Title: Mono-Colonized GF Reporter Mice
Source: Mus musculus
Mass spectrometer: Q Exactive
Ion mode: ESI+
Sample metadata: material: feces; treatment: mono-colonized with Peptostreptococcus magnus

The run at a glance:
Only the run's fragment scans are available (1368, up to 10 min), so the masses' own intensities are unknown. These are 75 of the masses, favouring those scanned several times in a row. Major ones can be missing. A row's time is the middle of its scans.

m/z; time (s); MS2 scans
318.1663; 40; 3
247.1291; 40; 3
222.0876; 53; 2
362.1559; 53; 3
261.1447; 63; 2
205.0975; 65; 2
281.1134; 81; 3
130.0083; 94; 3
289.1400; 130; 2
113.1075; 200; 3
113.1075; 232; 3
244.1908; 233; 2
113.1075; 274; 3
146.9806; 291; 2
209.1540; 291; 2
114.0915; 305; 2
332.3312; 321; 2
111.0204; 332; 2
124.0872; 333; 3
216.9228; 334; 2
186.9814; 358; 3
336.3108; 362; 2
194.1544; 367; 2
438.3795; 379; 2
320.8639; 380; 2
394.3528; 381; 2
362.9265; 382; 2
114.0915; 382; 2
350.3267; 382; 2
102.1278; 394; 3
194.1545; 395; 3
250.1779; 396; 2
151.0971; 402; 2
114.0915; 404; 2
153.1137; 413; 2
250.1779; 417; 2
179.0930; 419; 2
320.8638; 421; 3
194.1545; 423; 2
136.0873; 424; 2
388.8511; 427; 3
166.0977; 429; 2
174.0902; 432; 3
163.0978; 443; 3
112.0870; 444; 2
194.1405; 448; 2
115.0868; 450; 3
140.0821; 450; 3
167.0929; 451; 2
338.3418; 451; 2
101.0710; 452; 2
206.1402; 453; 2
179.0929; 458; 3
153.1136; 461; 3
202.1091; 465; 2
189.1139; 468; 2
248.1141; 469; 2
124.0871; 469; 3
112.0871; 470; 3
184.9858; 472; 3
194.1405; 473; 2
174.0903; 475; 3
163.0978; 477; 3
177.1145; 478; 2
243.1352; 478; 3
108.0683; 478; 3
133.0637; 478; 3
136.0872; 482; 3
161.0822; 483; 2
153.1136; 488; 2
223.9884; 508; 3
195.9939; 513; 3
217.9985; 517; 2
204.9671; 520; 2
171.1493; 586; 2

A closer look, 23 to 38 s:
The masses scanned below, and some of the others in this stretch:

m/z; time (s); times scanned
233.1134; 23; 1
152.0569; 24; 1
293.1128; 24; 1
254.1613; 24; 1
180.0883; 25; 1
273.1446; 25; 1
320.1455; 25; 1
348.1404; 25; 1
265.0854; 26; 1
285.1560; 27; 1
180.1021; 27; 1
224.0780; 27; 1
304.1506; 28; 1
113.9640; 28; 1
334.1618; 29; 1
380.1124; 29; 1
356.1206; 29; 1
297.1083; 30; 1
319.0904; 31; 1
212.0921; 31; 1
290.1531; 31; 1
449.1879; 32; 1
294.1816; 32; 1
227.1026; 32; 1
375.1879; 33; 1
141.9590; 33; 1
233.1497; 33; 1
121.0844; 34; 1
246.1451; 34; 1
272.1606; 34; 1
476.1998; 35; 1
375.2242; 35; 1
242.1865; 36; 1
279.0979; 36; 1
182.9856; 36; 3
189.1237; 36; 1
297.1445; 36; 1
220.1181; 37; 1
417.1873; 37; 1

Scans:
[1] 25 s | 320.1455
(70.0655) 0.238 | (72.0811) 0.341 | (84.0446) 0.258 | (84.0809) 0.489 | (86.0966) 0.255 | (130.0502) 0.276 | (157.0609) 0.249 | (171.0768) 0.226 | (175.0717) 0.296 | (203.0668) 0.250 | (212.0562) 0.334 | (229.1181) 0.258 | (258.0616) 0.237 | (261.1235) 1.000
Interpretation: Likely formula C12H21N3O7 ([M+H]+, ion C12H22N3O7+).
Peaks: m/z 70.0655 C4H8N+; m/z 72.0811 C4H10N+; m/z 84.0446 C4H6NO+; m/z 84.0809 C5H10N+; m/z 86.0966 C5H12N+; m/z 130.0502 C5H8NO3+; m/z 157.0609 C6H9N2O3+; m/z 171.0768 C7H11N2O3+; m/z 175.0717 C6H11N2O4+; m/z 203.0668 C7H11N2O5+; m/z 212.0562 C9H10NO5+; m/z 229.1181 C10H17N2O4+

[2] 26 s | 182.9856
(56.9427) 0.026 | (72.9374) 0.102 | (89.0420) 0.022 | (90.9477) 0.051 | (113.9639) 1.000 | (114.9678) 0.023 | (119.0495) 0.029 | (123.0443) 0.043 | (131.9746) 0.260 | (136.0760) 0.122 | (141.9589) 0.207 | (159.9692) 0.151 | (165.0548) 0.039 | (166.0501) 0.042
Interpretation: Reads as inorganic or metal-containing ion.

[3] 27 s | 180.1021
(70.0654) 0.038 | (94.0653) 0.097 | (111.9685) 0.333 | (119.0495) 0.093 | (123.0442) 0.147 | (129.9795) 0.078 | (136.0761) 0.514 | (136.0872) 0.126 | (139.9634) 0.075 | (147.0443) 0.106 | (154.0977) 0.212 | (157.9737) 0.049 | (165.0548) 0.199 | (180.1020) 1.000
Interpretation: Composition C10H14NO2+; not identified further.

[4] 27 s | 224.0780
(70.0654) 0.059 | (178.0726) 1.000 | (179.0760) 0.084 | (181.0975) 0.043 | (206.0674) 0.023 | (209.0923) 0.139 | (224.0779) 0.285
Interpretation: [M+H]+ of C8H9N5O3; best candidate, uncertain: 2-[(6-oxo-1,7-dihydropurin-2-yl)amino]propanoic acid, CC(Nc1nc2nc[nH]c2c(=O)[nH]1)C(=O)O.
Candidates for C8H9N5O3 [M+H]+, with the chance of each: 57% 2-[(6-oxo-1,7-dihydropurin-2-yl)amino]propanoic acid, CC(Nc1nc2nc[nH]c2c(=O)[nH]1)C(=O)O; 43% other
Peaks: m/z 70.0654 C4H8N+; m/z 178.0726 C7H8N5O+; m/z 224.0779 C8H10N5O3+ precursor

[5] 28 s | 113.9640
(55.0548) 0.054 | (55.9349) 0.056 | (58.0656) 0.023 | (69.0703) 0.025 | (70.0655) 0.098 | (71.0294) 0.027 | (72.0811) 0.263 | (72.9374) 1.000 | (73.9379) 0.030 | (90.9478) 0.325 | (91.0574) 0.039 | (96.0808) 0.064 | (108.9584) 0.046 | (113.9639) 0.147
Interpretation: Likely iron adduct ion: FeC2H4NO+.

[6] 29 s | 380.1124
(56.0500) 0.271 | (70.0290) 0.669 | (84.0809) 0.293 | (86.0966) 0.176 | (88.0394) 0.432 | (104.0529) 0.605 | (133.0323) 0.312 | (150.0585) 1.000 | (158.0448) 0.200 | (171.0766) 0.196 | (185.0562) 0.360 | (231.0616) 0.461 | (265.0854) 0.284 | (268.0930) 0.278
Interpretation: [M+H]+ of C13H21N3O8S; a weak lead is Met-Asp-Asp, CSCCC(N)C(=O)NC(CC(=O)O)C(=O)NC(CC(=O)O)C(=O)O or something close to it.
Peaks: m/z 56.0500 C3H6N+; m/z 70.0290 C3H4NO+; m/z 84.0809 C5H10N+; m/z 86.0966 C5H12N+; m/z 88.0394 C3H6NO2+; m/z 104.0529 C4H10NS+; m/z 133.0323 C5H9O2S+; m/z 150.0585 C5H12NO2S+; m/z 158.0448 C6H8NO4+; m/z 171.0766 C7H11N2O3+; m/z 185.0562 C7H9N2O4+; m/z 231.0616 C8H11N2O6+; m/z 265.0854 C9H17N2O5S+; m/z 268.0930 C11H14N3O5+

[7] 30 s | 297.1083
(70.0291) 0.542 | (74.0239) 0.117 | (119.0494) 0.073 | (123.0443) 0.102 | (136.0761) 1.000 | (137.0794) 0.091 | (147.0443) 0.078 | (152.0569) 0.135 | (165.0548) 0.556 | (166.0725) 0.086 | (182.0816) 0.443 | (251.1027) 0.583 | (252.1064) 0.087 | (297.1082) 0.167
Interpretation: [M+H]+ of C13H16N2O6; best candidate, uncertain: NC(CC(=O)NC(Cc1ccc(O)cc1)C(=O)O)C(=O)O.
Candidates for C13H16N2O6 [M+H]+, with the chance of each: 62% NC(CC(=O)NC(Cc1ccc(O)cc1)C(=O)O)C(=O)O; 9% Aspartyltyrosine, NC(CC(=O)O)C(=O)NC(Cc1ccc(O)cc1)C(=O)O; 29% other
Peaks: m/z 70.0291 C3H4NO+; m/z 74.0239 C2H4NO2+; m/z 119.0494 C8H7O+; m/z 123.0443 C7H7O2+; m/z 136.0761 C8H10NO+; m/z 147.0443 C9H7O2+; m/z 165.0548 C9H9O3+; m/z 182.0816 C9H12NO3+; m/z 251.1027 C12H15N2O4+; m/z 297.1082 C13H17N2O6+ precursor

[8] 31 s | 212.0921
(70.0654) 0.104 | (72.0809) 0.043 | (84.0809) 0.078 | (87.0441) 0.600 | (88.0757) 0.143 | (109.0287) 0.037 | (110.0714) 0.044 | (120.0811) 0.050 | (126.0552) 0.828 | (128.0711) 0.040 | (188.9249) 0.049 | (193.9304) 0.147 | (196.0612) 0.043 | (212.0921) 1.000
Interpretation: Likely formula C10H13NO4 ([M+H]+, ion C10H14NO4+).
Peaks: m/z 70.0654 C4H8N+; m/z 72.0809 C4H10N+; m/z 84.0809 C5H10N+; m/z 87.0441 C4H7O2+; m/z 88.0757 C4H10NO+; m/z 109.0287 C6H5O2+; m/z 120.0811 C8H10N+; m/z 126.0552 C6H8NO2+; m/z 128.0711 C6H10NO2+; m/z 196.0612 C9H10NO4+; m/z 212.0921 C10H14NO4+ precursor

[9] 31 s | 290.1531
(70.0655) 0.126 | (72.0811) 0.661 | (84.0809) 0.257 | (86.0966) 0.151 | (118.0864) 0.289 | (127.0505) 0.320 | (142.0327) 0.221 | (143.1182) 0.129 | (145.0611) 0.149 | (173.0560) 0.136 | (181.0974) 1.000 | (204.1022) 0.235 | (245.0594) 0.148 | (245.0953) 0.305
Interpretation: Precursor loses C2H7N to 245.0953. Fragments with one fitting formula: 145.0611 C5H9N2O3+, 143.1182 C7H15N2O+, 127.0505 C5H7N2O2+, 118.0864 C5H12NO2+, 86.0966 C5H12N+, 84.0809 C5H10N+, 72.0811 C4H10N+, 70.0655 C4H8N+. Commonly read as 86.0966 (leucine or isoleucine immonium), 84.0809 (lysine or pipecolate immonium), though other structures fit. Formula candidates: C12H24N3O3S+, score 0.27.

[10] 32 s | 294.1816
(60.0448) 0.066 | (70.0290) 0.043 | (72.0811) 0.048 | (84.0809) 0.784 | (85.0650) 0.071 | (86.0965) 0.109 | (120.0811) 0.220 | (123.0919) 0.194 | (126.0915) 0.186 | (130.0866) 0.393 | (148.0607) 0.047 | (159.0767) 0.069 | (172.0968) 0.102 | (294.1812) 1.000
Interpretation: Best ion formula, uncertain: C15H24N3O3+.
Candidates for C15H24N3O3 [M]+, with the chance of each: 14% CC(=O)NC(CCCC[n+]1ccc(N(C)C)cc1)C(=O)O (in silico); 86% other
Peaks: m/z 60.0448 C2H6NO+; m/z 70.0290 C3H4NO+; m/z 72.0811 C4H10N+; m/z 84.0809 C5H10N+; m/z 85.0650 C5H9O+; m/z 86.0965 C5H12N+; m/z 120.0811 C8H10N+; m/z 123.0919 C7H11N2+; m/z 126.0915 C7H12NO+; m/z 130.0866 C6H12NO2+; m/z 159.0767 C6H11N2O3+; m/z 172.0968 C8H14NO3+; m/z 294.1812 C15H24N3O3+ precursor

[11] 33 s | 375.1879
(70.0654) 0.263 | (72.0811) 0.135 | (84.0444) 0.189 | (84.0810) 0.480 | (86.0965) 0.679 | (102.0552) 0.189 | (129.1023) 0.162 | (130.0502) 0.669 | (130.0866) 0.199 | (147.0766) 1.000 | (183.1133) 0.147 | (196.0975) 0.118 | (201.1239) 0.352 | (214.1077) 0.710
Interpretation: [M+H]+ of C15H26N4O7; a weak lead is Leu-Asp-Gln, CC(C)CC(N)C(=O)NC(CC(=O)O)C(=O)NC(CCC(N)=O)C(=O)O or something close to it.
Peaks: m/z 70.0654 C4H8N+; m/z 72.0811 C4H10N+; m/z 84.0444 C4H6NO+; m/z 84.0810 C5H10N+; m/z 86.0965 C5H12N+; m/z 102.0552 C4H8NO2+; m/z 129.1023 C6H13N2O+; m/z 130.0502 C5H8NO3+; m/z 130.0866 C6H12NO2+; m/z 147.0766 C5H11N2O3+; m/z 183.1133 C9H15N2O2+; m/z 196.0975 C10H14NO3+; m/z 201.1239 C9H17N2O3+; m/z 214.1077 C10H16NO4+

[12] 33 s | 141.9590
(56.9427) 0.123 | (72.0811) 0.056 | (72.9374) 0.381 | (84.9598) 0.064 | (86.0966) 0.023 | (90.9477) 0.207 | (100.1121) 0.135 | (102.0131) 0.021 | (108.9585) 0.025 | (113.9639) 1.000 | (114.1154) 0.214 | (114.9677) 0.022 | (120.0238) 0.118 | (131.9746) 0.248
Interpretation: Reads as inorganic or metal-containing ion.

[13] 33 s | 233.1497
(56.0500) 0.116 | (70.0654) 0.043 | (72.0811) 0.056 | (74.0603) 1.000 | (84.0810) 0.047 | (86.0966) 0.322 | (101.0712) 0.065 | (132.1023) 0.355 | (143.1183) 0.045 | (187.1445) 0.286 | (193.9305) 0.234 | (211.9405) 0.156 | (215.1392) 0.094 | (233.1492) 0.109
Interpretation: Likely formula C10H20N2O4 ([M+H]+, ion C10H21N2O4+). Likely class: Carboxylic acids and derivatives.
Peaks: m/z 56.0500 C3H6N+; m/z 70.0654 C4H8N+; m/z 72.0811 C4H10N+; m/z 74.0603 C3H8NO+; m/z 84.0810 C5H10N+; m/z 86.0966 C5H12N+; m/z 101.0712 C4H9N2O+; m/z 132.1023 C6H14NO2+; m/z 143.1183 C7H15N2O+; m/z 187.1445 C9H19N2O2+; m/z 215.1392 C10H19N2O3+; m/z 233.1492 C10H21N2O4+ precursor

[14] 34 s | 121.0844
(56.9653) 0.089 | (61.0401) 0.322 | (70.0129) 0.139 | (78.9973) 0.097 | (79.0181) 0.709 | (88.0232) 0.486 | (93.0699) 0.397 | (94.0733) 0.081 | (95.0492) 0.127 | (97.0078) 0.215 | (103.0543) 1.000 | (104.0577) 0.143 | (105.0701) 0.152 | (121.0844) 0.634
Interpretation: Composition C8H10N+; not identified further. The selected precursor is its M+1 isotope peak.

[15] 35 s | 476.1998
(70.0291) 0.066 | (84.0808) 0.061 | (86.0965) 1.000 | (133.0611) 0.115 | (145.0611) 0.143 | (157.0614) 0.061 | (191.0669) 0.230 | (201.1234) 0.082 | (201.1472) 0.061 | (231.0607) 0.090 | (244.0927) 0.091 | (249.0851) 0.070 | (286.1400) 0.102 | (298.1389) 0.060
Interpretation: Fragments with one fitting formula: 145.0611 C5H9N2O3+, 86.0965 C5H12N+, 84.0808 C5H10N+, 70.0291 C3H4NO+. Commonly read as 86.0965 (leucine or isoleucine immonium), though other structures fit. Formula candidates: C18H30N5O10+, score 0.12.

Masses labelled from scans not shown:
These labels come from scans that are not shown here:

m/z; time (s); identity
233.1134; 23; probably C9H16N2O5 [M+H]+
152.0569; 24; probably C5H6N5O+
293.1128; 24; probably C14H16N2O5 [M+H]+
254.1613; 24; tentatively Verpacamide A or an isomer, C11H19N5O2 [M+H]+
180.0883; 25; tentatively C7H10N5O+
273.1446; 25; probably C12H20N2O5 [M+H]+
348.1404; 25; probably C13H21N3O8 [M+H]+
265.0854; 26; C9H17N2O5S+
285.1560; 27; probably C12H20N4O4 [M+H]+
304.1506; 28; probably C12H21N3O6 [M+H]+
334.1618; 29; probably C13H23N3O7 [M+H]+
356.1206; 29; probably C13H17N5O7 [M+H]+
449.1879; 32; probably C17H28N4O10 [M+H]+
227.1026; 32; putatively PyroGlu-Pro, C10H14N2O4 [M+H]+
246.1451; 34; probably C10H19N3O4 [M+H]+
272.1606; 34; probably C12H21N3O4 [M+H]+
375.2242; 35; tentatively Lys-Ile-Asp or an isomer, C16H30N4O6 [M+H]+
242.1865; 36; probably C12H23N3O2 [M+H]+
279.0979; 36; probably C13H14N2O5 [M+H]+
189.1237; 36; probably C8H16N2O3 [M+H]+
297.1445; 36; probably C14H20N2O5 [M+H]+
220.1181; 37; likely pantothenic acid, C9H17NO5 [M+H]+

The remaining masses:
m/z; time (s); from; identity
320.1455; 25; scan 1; probably C12H21N3O7 [M+H]+
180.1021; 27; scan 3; probably C10H14NO2+
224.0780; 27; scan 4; tentatively 2-[(6-oxo-1,7-dihydropurin-2-yl)amino]propanoic acid, C8H9N5O3 [M+H]+
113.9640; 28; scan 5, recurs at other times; probably an iron adduct ion (perhaps background, or a peak's tail)
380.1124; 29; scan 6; tentatively Met-Asp-Asp or an isomer, C13H21N3O8S [M+H]+
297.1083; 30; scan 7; tentatively NC(CC(=O)NC(Cc1ccc(O)cc1)C(=O)O)C(=O)O, C13H16N2O6 [M+H]+
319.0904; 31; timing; probably [M+Na]+ of the molecule that gives 297.1083 (tentatively NC(CC(=O)NC(Cc1ccc(O)cc1)C(=O)O)C(=O)O)
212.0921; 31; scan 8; probably C10H13NO4 [M+H]+
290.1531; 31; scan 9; unknown
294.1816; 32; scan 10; tentatively C15H24N3O3+
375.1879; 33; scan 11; tentatively Leu-Asp-Gln or an isomer, C15H26N4O7 [M+H]+
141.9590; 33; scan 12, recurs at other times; probably an inorganic or metal-containing ion (perhaps background, or a peak's tail)
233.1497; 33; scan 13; probably C10H20N2O4 [M+H]+
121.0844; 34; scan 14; perhaps an isotope peak of C8H10N+
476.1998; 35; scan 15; unknown
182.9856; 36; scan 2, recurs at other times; probably an inorganic or metal-containing ion (perhaps background, or a peak's tail)
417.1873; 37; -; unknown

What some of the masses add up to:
- At 30 s, 2 masses probably come from one molecule, tentatively NC(CC(=O)NC(Cc1ccc(O)cc1)C(=O)O)C(=O)O (C13H16N2O6): 297.1083 [M+H]+ and 319.0904 [M+Na]+.